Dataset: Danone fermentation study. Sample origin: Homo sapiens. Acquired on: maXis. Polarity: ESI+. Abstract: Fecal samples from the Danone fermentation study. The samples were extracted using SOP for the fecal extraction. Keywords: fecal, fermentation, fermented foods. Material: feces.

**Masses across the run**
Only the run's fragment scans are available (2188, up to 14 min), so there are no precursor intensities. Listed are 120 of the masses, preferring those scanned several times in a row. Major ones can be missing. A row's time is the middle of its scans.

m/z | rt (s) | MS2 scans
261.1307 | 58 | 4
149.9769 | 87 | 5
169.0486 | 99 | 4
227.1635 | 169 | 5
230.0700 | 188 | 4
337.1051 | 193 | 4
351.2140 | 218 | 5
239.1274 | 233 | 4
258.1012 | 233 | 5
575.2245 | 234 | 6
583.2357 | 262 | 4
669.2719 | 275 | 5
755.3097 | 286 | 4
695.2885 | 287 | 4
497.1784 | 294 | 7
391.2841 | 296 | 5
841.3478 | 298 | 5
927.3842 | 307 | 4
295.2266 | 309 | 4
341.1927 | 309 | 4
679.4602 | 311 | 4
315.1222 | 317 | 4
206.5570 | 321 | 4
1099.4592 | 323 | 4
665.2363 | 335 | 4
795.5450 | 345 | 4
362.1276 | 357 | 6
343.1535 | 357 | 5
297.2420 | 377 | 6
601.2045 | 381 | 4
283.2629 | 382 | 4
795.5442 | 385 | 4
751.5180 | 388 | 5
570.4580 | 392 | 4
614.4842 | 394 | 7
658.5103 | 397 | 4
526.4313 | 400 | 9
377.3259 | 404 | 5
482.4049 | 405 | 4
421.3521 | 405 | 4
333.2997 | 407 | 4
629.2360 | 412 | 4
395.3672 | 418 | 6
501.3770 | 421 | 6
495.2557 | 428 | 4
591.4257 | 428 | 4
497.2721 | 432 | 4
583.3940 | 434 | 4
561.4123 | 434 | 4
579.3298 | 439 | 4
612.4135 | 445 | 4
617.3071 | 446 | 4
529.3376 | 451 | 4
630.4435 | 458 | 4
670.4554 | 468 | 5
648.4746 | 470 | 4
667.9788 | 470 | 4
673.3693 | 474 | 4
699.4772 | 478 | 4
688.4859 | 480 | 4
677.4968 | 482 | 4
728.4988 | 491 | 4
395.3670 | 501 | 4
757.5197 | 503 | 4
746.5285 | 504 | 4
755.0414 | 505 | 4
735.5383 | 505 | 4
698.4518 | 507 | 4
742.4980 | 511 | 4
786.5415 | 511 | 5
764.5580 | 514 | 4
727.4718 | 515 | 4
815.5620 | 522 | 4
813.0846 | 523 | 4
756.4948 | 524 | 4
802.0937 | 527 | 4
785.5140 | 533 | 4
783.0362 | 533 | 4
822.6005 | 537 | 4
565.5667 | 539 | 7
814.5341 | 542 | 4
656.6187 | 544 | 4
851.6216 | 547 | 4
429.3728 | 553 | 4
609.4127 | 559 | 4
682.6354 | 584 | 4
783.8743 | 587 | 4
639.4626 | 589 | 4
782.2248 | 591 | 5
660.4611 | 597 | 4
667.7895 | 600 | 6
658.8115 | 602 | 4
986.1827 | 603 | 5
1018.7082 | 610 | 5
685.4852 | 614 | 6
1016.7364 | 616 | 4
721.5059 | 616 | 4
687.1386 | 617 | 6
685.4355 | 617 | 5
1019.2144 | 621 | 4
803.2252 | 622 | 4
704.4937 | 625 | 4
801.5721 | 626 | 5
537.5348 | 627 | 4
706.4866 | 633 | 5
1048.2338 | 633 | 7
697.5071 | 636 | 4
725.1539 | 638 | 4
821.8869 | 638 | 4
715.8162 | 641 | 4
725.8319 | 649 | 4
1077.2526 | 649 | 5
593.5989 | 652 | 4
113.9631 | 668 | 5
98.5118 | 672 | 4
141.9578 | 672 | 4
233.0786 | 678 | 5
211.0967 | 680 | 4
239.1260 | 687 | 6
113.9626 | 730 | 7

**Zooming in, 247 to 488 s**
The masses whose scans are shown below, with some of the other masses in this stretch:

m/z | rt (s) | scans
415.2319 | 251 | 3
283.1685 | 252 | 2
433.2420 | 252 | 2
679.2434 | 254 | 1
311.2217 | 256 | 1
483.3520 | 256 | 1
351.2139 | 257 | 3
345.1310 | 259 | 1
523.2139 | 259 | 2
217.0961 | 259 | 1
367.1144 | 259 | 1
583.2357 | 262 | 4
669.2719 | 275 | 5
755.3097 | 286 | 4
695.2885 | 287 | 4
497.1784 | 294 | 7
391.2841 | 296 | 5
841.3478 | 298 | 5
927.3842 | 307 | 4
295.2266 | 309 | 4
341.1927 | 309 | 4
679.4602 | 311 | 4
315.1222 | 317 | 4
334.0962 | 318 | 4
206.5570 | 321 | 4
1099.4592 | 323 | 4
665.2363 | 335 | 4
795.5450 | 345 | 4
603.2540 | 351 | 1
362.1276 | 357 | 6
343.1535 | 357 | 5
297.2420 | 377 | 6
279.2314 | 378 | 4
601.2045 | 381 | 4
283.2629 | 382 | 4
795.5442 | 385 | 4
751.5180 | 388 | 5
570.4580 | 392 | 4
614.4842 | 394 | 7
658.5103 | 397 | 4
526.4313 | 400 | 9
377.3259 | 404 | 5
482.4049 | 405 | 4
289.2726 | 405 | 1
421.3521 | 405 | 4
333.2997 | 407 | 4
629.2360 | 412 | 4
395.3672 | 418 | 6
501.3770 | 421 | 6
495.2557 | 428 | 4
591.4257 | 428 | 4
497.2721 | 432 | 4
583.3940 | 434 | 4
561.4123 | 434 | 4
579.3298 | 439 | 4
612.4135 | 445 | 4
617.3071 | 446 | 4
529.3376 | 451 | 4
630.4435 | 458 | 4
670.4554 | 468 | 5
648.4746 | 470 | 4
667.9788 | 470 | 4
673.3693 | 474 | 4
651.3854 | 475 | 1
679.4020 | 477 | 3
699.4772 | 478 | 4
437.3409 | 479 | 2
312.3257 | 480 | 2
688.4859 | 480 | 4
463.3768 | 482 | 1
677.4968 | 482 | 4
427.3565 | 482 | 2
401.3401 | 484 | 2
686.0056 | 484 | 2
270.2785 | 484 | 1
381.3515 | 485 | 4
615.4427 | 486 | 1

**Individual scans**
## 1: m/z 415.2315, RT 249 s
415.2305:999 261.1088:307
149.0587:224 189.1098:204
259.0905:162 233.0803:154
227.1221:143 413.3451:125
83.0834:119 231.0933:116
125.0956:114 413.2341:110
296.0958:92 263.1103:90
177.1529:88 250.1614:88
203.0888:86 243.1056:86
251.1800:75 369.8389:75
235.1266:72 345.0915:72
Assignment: Best ion formula, uncertain: C21H35O8+. A better scan would help confirm this.

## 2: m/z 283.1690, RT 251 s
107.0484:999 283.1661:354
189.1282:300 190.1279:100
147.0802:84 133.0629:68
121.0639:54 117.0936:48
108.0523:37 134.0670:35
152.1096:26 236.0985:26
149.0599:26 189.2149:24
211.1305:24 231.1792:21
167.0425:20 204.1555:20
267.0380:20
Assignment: C19H23O2+; most likely C19H22O2 as [M+H]+. No structure assigned. A better scan would help confirm this. Estimated probability 0.73.
Peak formulas, by exact mass: 283.1661 precursor; 189.1282 C13H17O+ loss of C6H6O; 147.0802 C10H11O+; 121.0639 C8H9O+; 107.0484 C7H7O+

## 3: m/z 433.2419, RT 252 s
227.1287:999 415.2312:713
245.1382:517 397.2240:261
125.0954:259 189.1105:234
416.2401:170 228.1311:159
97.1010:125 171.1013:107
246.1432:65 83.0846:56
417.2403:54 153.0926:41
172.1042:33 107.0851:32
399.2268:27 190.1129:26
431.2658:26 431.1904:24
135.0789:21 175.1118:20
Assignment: Best ion formula, uncertain: C21H37O9+.
Peak formulas, by exact mass: 416.2401 C21H36O8+•; 415.2312 C21H35O8+ loss of H2O; 245.1382 C12H21O5+; 227.1287 C12H19O4+; 171.1013 C9H15O3+; 125.0954 C8H13O+; 97.1010 C7H13+; 83.0846 C6H11+

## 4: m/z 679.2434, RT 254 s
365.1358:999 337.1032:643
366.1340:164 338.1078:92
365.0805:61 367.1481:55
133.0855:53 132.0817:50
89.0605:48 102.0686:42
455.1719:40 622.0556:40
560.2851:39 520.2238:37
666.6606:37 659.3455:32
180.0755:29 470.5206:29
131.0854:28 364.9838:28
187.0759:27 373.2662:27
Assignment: Best ion formula, uncertain: C35H35N8O5S+. A better scan would help confirm this. Estimated probability 0.73.
Candidates for C35H34N8O5S [M+H]+, with the chance of each: [C-]#[N+]C(=Cc1cc2c(s1)-c1ccc(N(C)CCOC(=O)NCc3ccc(COc4nc(N)nc5nc[nH]c45)cc3)cc1C2(C)C)C(=O)OC: 20%; COC(=O)C(C#N)=Cc1cc2c(s1)-c1ccc(N(C)CCOC(=O)NCc3ccc(COc4nc(N)nc5nc[nH]c45)cc3)cc1C2(C)C: 11%; not listed: 69%

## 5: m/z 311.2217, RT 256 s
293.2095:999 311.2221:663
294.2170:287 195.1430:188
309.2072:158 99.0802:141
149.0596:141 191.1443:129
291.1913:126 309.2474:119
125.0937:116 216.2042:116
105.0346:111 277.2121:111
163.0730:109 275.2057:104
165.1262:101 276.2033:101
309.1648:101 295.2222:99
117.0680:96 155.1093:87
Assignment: C18H31O4+; most likely C18H30O4 as [M+H]+. No structure assigned. Estimated probability 0.79.
Peak formulas, by exact mass: 311.2221 precursor; 294.2170 C18H30O3+•; 293.2095 C18H29O3+ loss of H2O; 165.1262 C11H17O+; 149.0596 C9H9O2+; 99.0802 C6H11O+

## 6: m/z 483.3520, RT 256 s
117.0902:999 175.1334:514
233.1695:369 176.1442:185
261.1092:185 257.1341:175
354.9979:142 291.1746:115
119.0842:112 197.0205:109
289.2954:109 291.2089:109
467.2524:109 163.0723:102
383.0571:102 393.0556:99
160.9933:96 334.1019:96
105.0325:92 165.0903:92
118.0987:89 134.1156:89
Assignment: [M+H]+ of C24H50O9; best candidate, uncertain: PPG (8), CC(O)COC(C)COC(C)COC(C)COC(C)COC(C)COC(C)COC(C)CO.

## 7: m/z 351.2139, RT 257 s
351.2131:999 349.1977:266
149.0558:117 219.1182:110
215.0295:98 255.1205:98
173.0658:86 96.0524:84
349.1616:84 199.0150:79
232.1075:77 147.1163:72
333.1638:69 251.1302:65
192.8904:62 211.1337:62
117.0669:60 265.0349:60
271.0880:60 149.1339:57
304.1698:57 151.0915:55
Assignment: Best ion formula, uncertain: C18H32NaO5+. Another ion of the same compound would help confirm this.

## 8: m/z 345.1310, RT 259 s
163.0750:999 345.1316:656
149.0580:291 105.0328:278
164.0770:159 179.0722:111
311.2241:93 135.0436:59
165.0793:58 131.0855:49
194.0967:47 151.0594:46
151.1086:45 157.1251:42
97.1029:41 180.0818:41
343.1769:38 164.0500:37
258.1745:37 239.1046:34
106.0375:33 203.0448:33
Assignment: Best ion formula, uncertain: C19H21O6+. A better scan would help confirm this. Estimated probability 0.86.
Peak formulas, by exact mass: 345.1316 precursor; 163.0750 C10H11O2+; 151.0594 C5H11O5+; 135.0436 C8H7O2+; 131.0855 C10H11+; 105.0328 C7H5O+

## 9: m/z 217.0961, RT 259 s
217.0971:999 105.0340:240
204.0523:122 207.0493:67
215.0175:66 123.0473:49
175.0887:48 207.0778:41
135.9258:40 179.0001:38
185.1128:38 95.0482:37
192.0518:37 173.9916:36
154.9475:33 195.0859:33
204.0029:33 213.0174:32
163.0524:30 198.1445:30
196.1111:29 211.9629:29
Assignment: Ion formula C12H13N2O2+; adduct and structure open. A better scan would help confirm this.

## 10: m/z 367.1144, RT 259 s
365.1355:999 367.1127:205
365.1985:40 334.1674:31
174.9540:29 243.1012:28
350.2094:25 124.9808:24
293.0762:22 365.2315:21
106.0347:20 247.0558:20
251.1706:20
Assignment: Best ion formula, uncertain: C19H20NaO6+. A better scan would help confirm this. Some main peaks are unassigned, so the spectrum may be mixed.

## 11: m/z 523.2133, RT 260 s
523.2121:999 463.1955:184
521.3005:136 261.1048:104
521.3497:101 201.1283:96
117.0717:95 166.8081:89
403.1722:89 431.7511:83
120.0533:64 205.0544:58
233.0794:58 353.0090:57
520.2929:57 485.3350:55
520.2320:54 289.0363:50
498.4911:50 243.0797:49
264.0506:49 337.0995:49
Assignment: Best ion formula, uncertain: C24H36NaO11+. A better scan would help confirm this.

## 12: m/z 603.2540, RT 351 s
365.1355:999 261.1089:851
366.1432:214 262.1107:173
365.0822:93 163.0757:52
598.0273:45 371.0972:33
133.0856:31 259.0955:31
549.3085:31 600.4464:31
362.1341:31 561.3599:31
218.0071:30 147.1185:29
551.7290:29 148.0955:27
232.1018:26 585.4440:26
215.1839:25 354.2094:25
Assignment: Tentative formulas, best first: C30H39N2O11+ 0.09.

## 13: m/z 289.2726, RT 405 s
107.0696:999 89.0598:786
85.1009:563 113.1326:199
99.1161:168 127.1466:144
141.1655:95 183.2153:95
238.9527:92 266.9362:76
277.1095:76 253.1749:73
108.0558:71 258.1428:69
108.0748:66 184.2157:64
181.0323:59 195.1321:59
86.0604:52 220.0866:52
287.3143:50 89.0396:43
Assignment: C17H37O3+; most likely C17H36O3 as [M+H]+. No structure assigned. A better scan would help confirm this. Estimated probability 0.90.
Peak formulas, by exact mass: 113.1326 C8H17+; 107.0696 C4H11O3+; 99.1161 C7H15+; 85.1009 C6H13+

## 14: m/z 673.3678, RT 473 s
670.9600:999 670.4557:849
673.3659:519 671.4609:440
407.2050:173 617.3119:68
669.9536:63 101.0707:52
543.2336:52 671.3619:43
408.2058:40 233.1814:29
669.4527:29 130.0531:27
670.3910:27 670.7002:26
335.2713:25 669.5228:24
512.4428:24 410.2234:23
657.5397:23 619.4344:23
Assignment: Best ion formula, uncertain: C39H54NaO8+. Another ion of the same compound would help confirm this. Some main peaks are unassigned, so the spectrum may be mixed.

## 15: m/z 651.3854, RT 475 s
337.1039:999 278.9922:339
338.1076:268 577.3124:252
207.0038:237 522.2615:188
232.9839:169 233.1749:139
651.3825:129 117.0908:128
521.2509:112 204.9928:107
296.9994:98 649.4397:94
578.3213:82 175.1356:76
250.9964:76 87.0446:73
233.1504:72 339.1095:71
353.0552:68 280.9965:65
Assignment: Best ion formula, uncertain: C39H55O8+. A better scan would help confirm this.

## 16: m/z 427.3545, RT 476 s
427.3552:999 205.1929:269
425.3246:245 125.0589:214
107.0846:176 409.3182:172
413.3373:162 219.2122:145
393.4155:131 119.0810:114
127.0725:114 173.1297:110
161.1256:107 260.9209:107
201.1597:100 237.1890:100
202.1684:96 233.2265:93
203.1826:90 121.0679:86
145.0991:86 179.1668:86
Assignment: Best ion formula, uncertain: C29H47O2+. A better scan would help confirm this.

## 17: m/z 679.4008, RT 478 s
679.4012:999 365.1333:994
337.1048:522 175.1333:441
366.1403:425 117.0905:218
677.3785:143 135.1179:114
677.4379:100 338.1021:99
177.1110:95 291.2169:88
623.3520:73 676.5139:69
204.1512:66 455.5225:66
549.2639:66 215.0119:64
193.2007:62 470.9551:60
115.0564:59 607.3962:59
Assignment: Best ion formula, uncertain: C37H59O11+. A better scan would help confirm this.

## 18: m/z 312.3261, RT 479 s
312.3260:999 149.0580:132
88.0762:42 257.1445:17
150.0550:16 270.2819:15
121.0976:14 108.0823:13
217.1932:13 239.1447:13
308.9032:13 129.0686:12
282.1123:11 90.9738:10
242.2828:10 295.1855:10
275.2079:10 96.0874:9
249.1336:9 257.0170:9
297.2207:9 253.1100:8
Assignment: Best ion formula, uncertain: C20H42NO+.

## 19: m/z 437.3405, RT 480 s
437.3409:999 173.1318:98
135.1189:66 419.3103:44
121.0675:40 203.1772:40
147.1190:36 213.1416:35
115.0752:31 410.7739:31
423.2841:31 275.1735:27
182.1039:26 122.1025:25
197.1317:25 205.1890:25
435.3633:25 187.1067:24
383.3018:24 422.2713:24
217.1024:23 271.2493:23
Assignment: Best ion formula, uncertain: C30H45O2+.

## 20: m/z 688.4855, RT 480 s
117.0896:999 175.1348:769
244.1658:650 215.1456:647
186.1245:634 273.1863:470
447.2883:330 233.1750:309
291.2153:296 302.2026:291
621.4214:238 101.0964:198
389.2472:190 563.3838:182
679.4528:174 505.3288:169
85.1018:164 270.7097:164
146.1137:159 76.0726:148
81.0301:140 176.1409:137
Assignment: Low-mass fragments fit 101.0964 C6H13O+, 85.1018 C6H13+.

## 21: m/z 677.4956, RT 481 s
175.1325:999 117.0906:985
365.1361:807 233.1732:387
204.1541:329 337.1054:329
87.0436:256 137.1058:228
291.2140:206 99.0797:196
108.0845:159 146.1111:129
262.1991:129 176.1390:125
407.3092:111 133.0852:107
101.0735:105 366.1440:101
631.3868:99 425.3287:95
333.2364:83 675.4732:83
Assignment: Best ion formula, uncertain: C40H69O8+. A better scan would help confirm this. Estimated probability 0.81.
Peak formulas, by exact mass: 233.1732 C12H25O4+; 175.1325 C9H19O3+; 117.0906 C6H13O2+; 99.0797 C6H11O+; 87.0436 C4H7O2+

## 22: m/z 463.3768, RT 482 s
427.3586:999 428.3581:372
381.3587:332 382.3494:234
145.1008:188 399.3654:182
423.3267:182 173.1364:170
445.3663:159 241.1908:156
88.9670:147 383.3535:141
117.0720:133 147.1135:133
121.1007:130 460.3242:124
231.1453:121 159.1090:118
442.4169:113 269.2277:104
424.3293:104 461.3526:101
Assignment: Best ion formula, uncertain: C29H51O4+. Some main peaks are unassigned, so the spectrum may be mixed.

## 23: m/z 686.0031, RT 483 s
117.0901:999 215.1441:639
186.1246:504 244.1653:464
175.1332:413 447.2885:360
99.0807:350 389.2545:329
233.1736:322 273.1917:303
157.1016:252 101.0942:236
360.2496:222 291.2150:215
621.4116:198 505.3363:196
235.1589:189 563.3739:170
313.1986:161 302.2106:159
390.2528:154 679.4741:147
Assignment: Low-mass fragments fit 157.1016 C12H13+, 99.0807 C6H11O+.

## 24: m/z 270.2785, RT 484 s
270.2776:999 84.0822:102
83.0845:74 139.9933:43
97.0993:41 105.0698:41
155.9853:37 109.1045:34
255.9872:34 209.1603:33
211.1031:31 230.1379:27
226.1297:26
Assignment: Best ion formula, uncertain: C17H36NO+. A better scan would help confirm this.

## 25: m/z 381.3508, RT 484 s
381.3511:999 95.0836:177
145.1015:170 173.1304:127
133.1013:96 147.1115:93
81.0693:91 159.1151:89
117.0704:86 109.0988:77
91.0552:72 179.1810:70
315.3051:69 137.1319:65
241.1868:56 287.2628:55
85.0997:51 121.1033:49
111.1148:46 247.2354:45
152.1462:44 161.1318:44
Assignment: Ion formula C28H45+; adduct and structure open. A better scan would help confirm this.

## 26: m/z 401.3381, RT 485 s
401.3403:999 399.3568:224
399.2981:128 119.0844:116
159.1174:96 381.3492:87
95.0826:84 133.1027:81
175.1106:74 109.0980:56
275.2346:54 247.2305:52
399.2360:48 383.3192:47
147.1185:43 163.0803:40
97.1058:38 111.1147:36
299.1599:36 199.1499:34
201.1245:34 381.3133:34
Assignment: Low-mass fragments fit 159.1174 C12H15+, 119.0844 C9H11+.

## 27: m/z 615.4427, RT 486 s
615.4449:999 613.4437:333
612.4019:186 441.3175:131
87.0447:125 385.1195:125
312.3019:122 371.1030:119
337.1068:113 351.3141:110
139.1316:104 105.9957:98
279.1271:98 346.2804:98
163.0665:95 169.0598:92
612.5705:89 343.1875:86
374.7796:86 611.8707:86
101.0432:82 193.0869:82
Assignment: Low-mass fragments fit 169.0598 C7H9N2O3+, 87.0447 C4H7O2+.

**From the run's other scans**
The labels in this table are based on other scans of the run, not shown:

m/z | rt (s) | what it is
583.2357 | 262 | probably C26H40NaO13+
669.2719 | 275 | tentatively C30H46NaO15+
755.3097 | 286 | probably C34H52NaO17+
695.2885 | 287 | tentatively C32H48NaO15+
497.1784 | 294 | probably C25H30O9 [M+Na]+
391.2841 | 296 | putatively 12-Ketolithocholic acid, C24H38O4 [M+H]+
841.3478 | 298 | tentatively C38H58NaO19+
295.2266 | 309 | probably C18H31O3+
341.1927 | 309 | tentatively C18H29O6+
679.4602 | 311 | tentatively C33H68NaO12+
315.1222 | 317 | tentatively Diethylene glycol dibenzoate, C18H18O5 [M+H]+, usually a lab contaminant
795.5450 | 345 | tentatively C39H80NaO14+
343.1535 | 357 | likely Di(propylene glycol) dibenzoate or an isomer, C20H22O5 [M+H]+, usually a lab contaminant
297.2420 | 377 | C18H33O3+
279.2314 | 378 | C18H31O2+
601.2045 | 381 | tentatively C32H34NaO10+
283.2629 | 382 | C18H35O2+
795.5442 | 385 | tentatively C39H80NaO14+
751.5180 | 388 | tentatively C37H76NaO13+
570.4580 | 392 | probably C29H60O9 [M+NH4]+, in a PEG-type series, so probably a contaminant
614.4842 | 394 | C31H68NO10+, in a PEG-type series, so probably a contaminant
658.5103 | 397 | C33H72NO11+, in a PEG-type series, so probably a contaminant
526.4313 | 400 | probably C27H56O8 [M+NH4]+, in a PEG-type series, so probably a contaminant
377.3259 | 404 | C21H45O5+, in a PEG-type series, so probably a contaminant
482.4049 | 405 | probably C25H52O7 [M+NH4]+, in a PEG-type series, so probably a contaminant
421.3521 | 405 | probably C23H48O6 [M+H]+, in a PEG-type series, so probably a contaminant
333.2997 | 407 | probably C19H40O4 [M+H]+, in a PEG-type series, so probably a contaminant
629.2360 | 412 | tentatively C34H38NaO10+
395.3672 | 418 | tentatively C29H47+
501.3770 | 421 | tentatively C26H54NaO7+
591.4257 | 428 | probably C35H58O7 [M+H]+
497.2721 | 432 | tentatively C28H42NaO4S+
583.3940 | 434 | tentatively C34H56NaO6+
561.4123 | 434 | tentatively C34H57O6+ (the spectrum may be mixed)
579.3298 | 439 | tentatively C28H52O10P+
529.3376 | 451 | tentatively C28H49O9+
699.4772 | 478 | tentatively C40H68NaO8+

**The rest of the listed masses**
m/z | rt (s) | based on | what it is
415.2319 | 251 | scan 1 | tentatively C21H35O8+
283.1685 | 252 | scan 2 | probably C19H22O2 [M+H]+
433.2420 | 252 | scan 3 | tentatively C21H37O9+
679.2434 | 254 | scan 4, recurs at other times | tentatively C35H35N8O5S+ (perhaps background, or a peak's tail)
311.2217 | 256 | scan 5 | probably C18H30O4 [M+H]+
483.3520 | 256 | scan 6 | tentatively PPG (8), C24H50O9 [M+H]+, usually a lab contaminant
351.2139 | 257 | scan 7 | tentatively C18H32NaO5+
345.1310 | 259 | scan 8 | tentatively C19H21O6+
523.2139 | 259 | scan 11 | tentatively C24H36NaO11+
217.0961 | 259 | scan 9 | probably C12H13N2O2+
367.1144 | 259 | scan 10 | tentatively C19H20NaO6+ (the spectrum may be mixed)
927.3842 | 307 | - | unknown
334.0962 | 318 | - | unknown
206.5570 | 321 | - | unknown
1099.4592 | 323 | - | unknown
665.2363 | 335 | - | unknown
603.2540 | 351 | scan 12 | unknown
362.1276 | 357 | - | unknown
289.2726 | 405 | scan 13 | probably C17H36O3 [M+H]+, in a PEG-type series, so probably a contaminant
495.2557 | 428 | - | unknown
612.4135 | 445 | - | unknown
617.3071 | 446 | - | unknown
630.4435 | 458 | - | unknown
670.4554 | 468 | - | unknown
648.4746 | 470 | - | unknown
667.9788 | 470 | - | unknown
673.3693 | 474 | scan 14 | tentatively C39H54NaO8+ (the spectrum may be mixed)
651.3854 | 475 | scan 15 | tentatively C39H55O8+
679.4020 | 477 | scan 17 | tentatively C37H59O11+
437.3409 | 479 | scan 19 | tentatively C30H45O2+
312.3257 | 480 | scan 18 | tentatively C20H42NO+
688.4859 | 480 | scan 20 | unknown
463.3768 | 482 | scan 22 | tentatively C29H51O4+ (the spectrum may be mixed)
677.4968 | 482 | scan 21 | tentatively C40H69O8+
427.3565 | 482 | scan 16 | tentatively C29H47O2+
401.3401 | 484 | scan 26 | unknown
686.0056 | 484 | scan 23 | unknown
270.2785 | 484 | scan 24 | tentatively C17H36NO+
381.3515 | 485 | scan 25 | probably C28H45+
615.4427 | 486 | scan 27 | unknown